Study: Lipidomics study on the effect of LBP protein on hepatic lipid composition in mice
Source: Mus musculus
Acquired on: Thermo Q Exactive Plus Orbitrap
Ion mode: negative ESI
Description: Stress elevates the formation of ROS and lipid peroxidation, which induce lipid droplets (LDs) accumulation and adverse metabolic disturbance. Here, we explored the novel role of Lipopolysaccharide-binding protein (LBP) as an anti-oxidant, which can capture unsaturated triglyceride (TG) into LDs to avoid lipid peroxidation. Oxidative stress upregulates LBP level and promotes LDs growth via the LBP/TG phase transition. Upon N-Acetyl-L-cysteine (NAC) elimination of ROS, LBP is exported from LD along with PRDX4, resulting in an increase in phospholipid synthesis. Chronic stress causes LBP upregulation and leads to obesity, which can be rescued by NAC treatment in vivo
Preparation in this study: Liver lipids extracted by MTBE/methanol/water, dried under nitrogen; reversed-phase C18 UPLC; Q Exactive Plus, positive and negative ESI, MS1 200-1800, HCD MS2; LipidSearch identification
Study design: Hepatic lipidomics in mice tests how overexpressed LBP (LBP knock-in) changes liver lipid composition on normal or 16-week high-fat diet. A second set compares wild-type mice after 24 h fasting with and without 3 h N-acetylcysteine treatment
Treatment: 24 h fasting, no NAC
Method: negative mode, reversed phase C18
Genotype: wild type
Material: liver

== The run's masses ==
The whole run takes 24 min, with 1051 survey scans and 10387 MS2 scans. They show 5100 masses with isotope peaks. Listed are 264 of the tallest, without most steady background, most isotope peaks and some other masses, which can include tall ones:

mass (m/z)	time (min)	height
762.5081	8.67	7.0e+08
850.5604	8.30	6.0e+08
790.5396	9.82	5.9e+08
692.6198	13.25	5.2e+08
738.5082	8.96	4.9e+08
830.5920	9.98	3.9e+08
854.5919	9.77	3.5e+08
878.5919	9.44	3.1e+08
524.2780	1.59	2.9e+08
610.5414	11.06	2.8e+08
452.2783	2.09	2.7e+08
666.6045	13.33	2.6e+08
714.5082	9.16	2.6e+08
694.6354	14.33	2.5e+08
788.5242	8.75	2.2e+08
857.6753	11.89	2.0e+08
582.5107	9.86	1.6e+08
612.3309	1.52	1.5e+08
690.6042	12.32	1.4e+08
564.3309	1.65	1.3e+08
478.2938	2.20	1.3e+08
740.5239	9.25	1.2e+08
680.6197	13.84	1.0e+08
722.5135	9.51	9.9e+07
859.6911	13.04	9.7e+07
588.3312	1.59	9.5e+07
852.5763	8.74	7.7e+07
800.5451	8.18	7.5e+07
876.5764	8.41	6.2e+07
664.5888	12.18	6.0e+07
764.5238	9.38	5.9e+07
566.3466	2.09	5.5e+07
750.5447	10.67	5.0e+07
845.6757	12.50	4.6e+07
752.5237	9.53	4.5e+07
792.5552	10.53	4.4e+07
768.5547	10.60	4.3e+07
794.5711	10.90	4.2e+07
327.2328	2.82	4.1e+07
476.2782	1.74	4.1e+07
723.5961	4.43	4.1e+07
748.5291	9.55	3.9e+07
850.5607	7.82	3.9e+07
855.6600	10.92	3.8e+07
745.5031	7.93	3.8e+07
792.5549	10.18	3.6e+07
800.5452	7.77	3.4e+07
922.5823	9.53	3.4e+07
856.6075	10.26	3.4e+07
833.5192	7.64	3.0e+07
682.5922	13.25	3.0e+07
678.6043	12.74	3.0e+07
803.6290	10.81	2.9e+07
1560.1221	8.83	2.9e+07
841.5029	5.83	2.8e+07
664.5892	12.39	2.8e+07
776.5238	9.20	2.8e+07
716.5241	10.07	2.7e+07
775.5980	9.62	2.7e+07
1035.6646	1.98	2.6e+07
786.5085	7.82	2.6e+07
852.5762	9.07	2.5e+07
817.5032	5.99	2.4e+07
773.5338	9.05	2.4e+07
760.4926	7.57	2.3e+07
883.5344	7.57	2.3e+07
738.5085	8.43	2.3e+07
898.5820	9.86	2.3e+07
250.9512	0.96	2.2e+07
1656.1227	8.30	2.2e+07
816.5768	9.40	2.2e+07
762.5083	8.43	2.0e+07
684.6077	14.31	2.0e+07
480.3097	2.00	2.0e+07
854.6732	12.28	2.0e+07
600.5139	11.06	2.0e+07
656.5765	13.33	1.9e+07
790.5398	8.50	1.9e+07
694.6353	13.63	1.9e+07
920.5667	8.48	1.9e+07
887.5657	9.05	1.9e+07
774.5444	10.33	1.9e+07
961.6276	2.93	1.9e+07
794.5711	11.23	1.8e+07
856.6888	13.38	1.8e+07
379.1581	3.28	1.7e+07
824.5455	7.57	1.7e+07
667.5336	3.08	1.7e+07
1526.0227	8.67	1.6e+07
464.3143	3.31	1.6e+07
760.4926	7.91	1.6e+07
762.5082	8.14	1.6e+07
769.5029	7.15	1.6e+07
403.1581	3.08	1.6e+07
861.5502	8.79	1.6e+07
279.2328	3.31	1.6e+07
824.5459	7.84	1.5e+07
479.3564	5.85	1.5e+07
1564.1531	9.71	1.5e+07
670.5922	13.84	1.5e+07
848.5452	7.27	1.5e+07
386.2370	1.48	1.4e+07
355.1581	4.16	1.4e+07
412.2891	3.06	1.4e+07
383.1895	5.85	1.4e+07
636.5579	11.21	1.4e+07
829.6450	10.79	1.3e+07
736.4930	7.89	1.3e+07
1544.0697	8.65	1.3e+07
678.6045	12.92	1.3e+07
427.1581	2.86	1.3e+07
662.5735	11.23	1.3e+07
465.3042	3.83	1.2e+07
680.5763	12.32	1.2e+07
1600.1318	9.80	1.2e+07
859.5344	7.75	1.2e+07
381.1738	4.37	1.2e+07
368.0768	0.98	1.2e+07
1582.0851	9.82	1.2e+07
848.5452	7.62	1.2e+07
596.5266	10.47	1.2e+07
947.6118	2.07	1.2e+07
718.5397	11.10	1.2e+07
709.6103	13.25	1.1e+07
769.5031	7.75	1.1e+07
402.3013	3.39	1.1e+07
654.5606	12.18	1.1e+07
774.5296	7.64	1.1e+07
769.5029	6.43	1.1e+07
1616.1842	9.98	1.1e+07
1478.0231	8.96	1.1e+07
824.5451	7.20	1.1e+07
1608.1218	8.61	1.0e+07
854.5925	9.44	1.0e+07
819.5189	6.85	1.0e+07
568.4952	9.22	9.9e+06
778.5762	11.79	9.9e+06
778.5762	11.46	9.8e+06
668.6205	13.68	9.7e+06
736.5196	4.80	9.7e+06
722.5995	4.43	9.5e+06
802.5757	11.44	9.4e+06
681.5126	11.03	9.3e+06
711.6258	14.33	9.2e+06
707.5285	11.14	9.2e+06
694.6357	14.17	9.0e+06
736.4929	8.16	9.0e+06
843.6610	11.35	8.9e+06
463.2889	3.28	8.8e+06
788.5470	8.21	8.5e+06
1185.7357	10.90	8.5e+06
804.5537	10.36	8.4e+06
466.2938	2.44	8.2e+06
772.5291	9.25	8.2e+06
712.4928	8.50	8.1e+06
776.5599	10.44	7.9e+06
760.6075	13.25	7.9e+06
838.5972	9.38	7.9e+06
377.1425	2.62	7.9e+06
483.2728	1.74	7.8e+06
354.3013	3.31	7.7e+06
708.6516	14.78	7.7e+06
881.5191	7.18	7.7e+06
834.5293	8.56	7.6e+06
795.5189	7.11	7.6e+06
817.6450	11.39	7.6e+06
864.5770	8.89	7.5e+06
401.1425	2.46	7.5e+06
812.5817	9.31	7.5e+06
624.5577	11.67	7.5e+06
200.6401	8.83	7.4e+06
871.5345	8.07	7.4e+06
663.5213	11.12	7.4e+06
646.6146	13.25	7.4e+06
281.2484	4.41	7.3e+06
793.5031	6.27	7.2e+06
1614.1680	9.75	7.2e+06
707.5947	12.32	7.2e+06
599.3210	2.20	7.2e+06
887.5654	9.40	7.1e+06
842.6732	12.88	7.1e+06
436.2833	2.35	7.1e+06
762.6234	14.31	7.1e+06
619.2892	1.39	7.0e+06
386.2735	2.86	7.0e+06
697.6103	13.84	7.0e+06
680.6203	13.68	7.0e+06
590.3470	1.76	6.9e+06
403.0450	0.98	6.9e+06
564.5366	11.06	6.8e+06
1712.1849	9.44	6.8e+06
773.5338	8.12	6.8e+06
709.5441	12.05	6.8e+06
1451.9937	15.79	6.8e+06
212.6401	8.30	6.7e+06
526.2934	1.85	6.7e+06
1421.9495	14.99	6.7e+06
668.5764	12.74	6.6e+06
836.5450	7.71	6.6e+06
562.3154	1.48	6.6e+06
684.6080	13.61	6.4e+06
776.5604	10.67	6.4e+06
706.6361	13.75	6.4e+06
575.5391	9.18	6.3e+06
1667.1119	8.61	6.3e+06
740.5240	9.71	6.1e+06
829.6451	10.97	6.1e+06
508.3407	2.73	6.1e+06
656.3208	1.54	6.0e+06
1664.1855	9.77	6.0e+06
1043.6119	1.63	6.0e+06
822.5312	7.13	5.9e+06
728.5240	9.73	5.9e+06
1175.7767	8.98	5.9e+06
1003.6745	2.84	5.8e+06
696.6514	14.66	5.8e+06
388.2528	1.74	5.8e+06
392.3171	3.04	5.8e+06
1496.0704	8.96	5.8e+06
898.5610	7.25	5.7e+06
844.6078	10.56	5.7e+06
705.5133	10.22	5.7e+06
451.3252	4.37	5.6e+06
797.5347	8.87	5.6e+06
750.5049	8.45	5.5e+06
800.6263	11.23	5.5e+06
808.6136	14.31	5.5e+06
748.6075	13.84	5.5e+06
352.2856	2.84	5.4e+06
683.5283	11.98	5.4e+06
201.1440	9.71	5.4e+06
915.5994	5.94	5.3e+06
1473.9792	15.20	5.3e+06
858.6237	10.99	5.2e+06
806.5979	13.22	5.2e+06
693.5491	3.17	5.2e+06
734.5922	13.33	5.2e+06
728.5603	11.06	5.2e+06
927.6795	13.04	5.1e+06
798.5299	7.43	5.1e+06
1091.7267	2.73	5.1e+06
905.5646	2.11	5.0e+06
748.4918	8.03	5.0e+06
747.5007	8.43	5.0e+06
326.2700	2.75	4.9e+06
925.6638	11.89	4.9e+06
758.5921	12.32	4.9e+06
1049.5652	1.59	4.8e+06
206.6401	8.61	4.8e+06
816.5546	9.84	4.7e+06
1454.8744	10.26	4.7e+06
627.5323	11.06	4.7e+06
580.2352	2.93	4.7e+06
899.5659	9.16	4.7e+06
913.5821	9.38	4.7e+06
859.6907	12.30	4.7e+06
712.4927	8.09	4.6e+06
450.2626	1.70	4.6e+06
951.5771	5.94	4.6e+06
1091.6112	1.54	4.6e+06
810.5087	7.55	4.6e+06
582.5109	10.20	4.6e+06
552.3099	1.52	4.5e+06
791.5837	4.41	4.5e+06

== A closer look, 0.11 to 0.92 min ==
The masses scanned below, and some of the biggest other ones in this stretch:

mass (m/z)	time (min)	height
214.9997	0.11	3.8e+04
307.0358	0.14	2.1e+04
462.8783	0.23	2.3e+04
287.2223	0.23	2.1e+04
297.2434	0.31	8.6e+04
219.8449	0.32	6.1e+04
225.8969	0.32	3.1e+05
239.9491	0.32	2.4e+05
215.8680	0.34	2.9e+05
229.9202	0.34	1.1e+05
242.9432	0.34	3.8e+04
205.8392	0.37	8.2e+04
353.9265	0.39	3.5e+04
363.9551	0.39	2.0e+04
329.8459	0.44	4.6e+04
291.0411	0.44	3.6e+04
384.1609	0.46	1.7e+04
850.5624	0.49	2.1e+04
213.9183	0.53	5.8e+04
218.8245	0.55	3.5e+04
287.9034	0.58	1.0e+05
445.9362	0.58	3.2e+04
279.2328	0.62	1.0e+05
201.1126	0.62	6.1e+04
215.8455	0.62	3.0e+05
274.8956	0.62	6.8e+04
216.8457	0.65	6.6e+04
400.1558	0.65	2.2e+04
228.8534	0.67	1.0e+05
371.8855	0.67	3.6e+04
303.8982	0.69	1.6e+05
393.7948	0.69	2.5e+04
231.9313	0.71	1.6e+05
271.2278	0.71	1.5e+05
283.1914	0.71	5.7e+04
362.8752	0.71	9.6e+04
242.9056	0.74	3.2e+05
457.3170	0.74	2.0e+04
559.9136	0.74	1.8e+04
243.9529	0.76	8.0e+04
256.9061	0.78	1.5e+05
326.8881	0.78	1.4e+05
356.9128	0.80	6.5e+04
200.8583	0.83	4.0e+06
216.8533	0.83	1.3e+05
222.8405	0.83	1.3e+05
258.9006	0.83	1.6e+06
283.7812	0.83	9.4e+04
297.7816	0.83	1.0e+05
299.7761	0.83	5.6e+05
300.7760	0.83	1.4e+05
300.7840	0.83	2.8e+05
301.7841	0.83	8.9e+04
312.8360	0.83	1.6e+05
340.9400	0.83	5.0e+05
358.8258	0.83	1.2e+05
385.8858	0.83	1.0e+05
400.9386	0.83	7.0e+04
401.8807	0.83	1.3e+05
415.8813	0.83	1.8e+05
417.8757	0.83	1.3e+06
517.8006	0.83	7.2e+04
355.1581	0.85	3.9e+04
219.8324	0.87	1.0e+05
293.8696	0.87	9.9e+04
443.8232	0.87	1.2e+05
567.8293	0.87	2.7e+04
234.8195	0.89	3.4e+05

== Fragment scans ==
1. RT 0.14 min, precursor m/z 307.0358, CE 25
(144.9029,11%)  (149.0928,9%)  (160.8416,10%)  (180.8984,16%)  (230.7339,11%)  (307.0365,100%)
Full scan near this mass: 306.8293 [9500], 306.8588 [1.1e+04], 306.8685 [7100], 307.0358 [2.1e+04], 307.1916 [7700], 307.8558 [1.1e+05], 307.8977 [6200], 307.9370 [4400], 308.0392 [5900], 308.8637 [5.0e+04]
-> Likely inorganic or metal-containing ion. Confidence 0.65. The spectrum may be mixed.

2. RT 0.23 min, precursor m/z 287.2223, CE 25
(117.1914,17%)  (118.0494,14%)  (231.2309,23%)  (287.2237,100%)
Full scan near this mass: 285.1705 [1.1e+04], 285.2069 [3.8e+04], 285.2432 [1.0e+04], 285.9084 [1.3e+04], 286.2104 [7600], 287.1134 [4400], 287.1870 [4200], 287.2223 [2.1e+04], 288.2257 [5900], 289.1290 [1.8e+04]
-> Best ion formula, uncertain: C16H31O4-. Possibly formed in the source.

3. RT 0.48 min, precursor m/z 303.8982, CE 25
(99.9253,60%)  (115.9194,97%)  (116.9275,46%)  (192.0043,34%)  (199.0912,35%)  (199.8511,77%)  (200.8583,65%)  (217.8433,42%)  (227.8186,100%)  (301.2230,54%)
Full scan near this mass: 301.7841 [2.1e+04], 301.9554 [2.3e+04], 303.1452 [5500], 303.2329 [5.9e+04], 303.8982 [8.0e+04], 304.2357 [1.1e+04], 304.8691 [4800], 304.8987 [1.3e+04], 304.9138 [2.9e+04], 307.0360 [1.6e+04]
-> Likely inorganic or metal-containing ion. Confidence 0.65.

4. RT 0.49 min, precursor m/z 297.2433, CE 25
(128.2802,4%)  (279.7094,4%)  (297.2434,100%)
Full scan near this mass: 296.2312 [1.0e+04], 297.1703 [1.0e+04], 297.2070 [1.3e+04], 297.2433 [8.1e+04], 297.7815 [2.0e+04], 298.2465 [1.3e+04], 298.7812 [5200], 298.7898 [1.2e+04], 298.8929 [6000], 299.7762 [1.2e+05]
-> The ion is C18H33O3-. A better scan would help confirm this.

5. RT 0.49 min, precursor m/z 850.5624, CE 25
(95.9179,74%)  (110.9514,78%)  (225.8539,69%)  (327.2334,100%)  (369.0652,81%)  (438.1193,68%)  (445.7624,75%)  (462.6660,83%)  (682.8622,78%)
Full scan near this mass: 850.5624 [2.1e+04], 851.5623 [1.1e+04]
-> The ion is C47H81NO10P-. A better scan would help confirm this. Some main peaks are unassigned, so the spectrum may be mixed.

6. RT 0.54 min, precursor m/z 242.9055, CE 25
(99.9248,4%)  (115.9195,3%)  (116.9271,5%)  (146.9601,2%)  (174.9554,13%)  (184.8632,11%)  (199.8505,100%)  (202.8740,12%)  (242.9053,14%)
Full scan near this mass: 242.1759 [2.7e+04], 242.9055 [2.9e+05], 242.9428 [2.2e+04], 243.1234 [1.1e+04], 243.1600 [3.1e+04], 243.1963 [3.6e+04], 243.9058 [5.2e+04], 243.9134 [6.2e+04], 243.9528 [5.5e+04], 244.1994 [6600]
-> Likely inorganic or metal-containing ion. Confidence 0.80.

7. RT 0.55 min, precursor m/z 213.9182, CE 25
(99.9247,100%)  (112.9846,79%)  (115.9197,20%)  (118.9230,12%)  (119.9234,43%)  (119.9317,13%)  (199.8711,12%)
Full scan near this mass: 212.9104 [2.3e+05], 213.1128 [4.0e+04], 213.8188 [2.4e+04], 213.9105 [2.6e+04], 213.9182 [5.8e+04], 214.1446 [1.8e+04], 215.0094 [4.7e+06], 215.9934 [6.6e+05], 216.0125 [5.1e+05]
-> Likely inorganic or metal-containing ion. Confidence 0.80. The spectrum may be mixed.

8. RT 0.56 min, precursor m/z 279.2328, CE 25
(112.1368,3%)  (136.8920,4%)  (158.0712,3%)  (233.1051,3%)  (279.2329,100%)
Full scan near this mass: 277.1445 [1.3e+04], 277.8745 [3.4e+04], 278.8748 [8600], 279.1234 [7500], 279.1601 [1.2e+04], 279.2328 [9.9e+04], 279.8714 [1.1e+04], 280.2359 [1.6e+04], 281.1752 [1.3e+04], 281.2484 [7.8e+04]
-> Best ion formula, uncertain: C18H31O2-.

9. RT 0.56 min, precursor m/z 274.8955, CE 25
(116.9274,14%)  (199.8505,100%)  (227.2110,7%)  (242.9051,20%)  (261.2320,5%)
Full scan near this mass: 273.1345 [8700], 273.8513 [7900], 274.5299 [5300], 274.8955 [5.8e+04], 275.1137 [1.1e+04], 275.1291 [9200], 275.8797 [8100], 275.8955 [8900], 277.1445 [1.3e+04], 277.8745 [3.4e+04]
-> Likely inorganic or metal-containing ion. Confidence 0.80.

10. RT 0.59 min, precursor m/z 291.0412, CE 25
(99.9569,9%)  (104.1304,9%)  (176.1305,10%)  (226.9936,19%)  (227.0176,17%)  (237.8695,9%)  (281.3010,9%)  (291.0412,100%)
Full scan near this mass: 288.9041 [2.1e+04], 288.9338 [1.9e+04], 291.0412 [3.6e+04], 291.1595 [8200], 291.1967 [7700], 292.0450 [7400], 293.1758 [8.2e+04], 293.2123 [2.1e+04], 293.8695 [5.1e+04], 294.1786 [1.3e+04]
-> Likely inorganic or metal-containing ion. A better scan would help confirm this. Confidence 0.78.

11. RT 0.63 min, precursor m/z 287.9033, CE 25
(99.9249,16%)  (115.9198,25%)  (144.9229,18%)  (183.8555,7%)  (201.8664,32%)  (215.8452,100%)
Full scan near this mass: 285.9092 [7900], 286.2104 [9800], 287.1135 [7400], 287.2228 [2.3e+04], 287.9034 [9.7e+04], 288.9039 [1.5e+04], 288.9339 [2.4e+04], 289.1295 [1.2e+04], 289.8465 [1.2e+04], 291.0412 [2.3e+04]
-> Likely inorganic or metal-containing ion. Confidence 0.80.

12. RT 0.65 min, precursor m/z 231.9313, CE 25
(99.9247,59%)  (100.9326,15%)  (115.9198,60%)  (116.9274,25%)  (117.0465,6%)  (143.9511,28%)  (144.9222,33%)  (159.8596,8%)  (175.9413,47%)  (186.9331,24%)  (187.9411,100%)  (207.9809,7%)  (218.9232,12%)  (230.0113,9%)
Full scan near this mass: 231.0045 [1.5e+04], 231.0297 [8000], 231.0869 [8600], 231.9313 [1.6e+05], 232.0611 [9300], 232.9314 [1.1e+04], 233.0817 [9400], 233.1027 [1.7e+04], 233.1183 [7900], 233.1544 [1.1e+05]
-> Likely inorganic or metal-containing ion. Confidence 0.80.

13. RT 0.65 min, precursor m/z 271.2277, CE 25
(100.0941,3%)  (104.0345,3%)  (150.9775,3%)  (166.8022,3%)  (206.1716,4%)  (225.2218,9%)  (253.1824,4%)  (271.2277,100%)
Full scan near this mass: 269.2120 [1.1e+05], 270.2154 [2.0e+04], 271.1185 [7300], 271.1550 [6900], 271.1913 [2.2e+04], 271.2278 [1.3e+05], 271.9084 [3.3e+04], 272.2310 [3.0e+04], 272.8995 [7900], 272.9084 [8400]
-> Best ion formula, uncertain: C16H31O3-.

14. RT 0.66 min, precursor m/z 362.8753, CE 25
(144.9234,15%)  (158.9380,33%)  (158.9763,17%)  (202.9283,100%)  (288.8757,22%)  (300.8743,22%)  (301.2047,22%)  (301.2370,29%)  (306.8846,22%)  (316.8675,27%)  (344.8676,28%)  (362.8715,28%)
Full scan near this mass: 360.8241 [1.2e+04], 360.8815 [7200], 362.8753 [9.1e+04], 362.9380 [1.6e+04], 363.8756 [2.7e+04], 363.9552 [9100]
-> Likely inorganic or metal-containing ion. Confidence 0.80.

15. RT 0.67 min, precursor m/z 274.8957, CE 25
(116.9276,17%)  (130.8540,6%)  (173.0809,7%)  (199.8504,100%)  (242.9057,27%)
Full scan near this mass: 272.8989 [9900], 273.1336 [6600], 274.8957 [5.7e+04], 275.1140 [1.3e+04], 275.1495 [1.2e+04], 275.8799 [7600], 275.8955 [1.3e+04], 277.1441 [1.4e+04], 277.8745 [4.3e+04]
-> Likely inorganic or metal-containing ion. Confidence 0.80.

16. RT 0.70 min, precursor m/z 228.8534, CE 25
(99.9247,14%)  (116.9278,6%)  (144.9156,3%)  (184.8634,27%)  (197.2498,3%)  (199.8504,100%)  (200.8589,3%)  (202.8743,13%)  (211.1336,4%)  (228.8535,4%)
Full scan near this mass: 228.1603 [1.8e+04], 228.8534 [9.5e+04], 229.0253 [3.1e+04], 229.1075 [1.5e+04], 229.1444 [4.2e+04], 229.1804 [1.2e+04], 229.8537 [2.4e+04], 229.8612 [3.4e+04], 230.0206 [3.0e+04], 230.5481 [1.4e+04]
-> Likely inorganic or metal-containing ion. Confidence 0.80. The spectrum may be mixed.

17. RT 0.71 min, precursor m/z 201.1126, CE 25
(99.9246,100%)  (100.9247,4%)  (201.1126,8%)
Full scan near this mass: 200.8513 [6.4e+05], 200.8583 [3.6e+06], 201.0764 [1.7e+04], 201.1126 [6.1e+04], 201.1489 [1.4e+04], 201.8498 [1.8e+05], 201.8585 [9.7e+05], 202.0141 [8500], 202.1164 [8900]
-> Best ion formula, uncertain: C10H17O4-. A better scan would help confirm this. The spectrum may be mixed.

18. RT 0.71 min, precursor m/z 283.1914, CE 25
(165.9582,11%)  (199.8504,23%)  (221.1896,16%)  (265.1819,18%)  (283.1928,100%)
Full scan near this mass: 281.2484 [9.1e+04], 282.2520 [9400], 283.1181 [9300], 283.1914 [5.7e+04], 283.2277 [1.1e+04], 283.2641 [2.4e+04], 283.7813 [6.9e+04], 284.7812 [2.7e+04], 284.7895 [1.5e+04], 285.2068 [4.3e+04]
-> C16H27O4-; most likely C16H28O4 as [M-H]-. No structure assigned.

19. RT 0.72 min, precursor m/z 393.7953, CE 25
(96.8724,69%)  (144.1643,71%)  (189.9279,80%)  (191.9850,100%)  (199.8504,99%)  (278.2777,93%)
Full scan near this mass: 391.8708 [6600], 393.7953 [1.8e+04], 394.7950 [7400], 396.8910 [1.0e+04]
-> Likely inorganic or metal-containing ion. Confidence 0.65.

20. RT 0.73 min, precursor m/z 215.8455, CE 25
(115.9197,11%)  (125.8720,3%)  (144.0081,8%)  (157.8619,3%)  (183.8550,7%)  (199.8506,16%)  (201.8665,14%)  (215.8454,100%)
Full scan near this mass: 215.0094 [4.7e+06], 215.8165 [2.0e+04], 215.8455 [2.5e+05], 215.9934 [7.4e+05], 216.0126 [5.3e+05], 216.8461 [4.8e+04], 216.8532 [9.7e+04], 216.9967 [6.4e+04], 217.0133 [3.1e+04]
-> Likely inorganic or metal-containing ion. Confidence 0.80. The spectrum may be mixed.

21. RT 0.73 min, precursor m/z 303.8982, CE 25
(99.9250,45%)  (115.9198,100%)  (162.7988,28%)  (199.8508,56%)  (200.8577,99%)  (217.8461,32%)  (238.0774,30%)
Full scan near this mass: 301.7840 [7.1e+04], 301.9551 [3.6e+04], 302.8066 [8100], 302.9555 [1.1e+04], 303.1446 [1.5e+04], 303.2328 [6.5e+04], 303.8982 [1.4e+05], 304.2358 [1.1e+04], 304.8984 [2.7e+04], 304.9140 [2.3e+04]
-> Likely inorganic or metal-containing ion. Confidence 0.80.

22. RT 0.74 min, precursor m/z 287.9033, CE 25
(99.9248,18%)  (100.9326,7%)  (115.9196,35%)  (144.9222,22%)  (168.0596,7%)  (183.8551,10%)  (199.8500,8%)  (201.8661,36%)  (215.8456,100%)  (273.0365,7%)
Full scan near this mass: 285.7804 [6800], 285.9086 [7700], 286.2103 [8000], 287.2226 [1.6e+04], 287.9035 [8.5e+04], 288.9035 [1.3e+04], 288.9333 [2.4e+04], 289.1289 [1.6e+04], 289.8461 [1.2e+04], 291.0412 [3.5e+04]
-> Likely inorganic or metal-containing ion. Confidence 0.80.

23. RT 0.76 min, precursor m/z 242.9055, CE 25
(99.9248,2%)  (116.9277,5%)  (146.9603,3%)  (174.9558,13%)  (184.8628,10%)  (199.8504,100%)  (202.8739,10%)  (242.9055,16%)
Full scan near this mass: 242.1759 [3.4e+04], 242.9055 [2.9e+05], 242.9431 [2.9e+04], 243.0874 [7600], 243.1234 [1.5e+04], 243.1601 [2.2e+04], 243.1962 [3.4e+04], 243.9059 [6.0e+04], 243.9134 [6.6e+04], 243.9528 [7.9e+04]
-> Likely inorganic or metal-containing ion. Confidence 0.80.

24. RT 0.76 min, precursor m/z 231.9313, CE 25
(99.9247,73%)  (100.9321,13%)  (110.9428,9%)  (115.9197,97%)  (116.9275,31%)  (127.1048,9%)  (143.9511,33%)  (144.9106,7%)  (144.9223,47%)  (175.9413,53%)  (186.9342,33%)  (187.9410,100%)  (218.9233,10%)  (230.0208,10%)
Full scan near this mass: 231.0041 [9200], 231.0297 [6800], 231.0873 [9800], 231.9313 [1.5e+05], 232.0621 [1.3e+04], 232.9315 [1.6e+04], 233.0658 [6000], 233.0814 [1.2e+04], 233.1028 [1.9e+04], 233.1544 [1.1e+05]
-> Likely inorganic or metal-containing ion. Confidence 0.80.

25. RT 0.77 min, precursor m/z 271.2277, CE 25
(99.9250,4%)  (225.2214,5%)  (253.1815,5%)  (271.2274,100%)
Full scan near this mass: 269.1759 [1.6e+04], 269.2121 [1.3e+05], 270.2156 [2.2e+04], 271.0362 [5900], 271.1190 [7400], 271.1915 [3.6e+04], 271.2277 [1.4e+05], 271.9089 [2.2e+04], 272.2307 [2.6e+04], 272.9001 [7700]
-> The ion is C16H31O3-.

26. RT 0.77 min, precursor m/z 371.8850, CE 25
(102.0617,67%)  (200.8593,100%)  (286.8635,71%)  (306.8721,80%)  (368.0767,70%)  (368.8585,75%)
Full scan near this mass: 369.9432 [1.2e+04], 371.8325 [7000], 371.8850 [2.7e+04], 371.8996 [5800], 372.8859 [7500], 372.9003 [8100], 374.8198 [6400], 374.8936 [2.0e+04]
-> Likely inorganic or metal-containing ion. Confidence 0.65.

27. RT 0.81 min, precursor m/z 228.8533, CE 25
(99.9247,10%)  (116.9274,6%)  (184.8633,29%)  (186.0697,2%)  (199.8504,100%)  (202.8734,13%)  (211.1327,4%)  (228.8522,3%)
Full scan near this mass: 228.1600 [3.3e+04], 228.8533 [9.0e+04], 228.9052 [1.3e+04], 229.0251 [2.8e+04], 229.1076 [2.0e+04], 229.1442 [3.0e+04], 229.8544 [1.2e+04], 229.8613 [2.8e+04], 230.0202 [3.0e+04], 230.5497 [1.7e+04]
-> Likely inorganic or metal-containing ion. Confidence 0.80. The spectrum may be mixed.

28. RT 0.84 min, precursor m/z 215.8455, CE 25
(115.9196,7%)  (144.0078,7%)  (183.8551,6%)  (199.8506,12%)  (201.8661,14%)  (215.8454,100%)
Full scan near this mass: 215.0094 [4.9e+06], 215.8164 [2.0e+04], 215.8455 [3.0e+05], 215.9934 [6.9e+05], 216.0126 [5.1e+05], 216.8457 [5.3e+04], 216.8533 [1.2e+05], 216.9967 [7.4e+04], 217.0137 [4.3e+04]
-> Likely inorganic or metal-containing ion. Confidence 0.80. The spectrum may be mixed.

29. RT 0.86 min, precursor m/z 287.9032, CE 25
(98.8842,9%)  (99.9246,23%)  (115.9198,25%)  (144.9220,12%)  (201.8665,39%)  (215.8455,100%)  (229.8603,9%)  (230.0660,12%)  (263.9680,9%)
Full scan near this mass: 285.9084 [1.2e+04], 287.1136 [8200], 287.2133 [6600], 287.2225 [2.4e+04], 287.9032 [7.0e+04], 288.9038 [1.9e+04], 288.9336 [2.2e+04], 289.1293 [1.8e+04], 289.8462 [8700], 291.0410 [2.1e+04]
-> Likely inorganic or metal-containing ion. Confidence 0.80.

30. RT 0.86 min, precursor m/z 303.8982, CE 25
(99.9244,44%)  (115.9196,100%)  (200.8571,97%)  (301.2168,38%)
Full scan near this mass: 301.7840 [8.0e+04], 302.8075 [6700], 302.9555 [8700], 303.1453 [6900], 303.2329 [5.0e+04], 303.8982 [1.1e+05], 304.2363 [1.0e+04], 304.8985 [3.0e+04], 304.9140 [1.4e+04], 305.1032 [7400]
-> Likely inorganic or metal-containing ion. Confidence 0.80.

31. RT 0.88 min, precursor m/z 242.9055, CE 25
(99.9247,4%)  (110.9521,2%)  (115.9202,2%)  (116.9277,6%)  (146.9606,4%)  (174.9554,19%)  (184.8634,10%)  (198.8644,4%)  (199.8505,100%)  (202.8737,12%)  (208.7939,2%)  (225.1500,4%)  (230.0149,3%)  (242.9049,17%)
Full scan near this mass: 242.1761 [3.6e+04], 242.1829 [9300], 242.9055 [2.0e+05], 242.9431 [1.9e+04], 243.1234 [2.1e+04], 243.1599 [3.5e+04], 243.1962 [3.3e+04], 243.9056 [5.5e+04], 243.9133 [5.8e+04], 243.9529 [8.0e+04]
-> Likely inorganic or metal-containing ion. Confidence 0.80.

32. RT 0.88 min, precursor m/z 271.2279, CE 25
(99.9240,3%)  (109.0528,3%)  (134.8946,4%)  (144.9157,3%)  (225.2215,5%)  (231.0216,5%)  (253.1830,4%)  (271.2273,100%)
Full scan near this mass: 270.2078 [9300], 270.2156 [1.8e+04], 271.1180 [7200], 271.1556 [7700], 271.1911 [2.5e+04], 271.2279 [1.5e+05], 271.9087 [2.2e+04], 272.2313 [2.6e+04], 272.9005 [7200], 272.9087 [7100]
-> The ion is C16H31O3-.

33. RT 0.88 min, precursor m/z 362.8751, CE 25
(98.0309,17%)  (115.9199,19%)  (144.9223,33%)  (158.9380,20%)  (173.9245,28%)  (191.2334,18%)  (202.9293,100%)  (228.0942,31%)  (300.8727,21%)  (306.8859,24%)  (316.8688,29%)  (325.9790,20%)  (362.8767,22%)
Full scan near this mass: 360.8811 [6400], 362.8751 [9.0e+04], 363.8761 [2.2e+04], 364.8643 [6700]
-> Likely inorganic or metal-containing ion. Confidence 0.65.

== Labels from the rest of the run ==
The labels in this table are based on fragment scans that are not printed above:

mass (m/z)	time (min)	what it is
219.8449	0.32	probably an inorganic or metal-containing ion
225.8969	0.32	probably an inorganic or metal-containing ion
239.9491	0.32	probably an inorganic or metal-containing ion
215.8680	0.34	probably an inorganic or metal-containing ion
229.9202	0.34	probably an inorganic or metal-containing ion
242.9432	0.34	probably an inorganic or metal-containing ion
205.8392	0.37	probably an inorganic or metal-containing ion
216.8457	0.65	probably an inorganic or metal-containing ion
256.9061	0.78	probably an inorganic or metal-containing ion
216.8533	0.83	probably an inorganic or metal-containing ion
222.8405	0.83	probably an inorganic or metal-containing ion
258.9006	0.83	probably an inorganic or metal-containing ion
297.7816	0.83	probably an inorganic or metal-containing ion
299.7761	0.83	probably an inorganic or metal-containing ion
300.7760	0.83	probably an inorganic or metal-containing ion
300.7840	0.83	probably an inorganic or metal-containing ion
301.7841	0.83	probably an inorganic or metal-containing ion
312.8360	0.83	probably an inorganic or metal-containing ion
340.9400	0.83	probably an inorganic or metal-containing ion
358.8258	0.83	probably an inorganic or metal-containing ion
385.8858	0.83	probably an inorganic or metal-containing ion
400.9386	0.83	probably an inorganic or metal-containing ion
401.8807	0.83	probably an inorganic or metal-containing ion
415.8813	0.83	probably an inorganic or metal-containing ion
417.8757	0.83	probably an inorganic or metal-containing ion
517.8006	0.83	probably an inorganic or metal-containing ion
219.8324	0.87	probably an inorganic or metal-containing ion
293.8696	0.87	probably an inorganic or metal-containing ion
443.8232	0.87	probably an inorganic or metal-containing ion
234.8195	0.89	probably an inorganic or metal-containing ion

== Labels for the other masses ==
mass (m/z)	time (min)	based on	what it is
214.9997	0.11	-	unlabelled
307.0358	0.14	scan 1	probably an inorganic or metal-containing ion
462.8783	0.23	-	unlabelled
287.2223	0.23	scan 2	tentatively C16H31O4-
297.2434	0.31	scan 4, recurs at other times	probably C18H33O3- (perhaps background, or a peak's tail)
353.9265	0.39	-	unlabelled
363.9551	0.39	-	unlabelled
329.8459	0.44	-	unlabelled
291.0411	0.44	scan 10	probably an inorganic or metal-containing ion
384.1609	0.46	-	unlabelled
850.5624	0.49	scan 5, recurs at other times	probably C47H81NO10P- (the spectrum may be mixed) (perhaps background, or a peak's tail)
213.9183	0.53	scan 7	probably an inorganic or metal-containing ion
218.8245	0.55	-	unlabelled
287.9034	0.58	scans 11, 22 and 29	probably an inorganic or metal-containing ion
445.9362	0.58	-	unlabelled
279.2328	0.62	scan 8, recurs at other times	tentatively C18H31O2- (perhaps background, or a peak's tail)
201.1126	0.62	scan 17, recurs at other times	tentatively C10H17O4- (the spectrum may be mixed) (perhaps background, or a peak's tail)
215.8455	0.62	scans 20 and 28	probably an inorganic or metal-containing ion
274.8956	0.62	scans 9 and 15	probably an inorganic or metal-containing ion
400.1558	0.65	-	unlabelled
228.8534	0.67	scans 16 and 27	probably an inorganic or metal-containing ion
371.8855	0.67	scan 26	probably an inorganic or metal-containing ion
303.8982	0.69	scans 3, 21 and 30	probably an inorganic or metal-containing ion
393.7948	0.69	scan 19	probably an inorganic or metal-containing ion
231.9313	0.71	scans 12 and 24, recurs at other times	probably an inorganic or metal-containing ion (perhaps background, or a peak's tail)
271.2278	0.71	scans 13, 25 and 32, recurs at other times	tentatively C16H31O3- (perhaps background, or a peak's tail)
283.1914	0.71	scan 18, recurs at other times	probably C16H28O4 [M-H]- (perhaps background, or a peak's tail)
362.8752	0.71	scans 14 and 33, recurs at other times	probably an inorganic or metal-containing ion (perhaps background, or a peak's tail)
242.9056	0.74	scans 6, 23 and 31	probably an inorganic or metal-containing ion
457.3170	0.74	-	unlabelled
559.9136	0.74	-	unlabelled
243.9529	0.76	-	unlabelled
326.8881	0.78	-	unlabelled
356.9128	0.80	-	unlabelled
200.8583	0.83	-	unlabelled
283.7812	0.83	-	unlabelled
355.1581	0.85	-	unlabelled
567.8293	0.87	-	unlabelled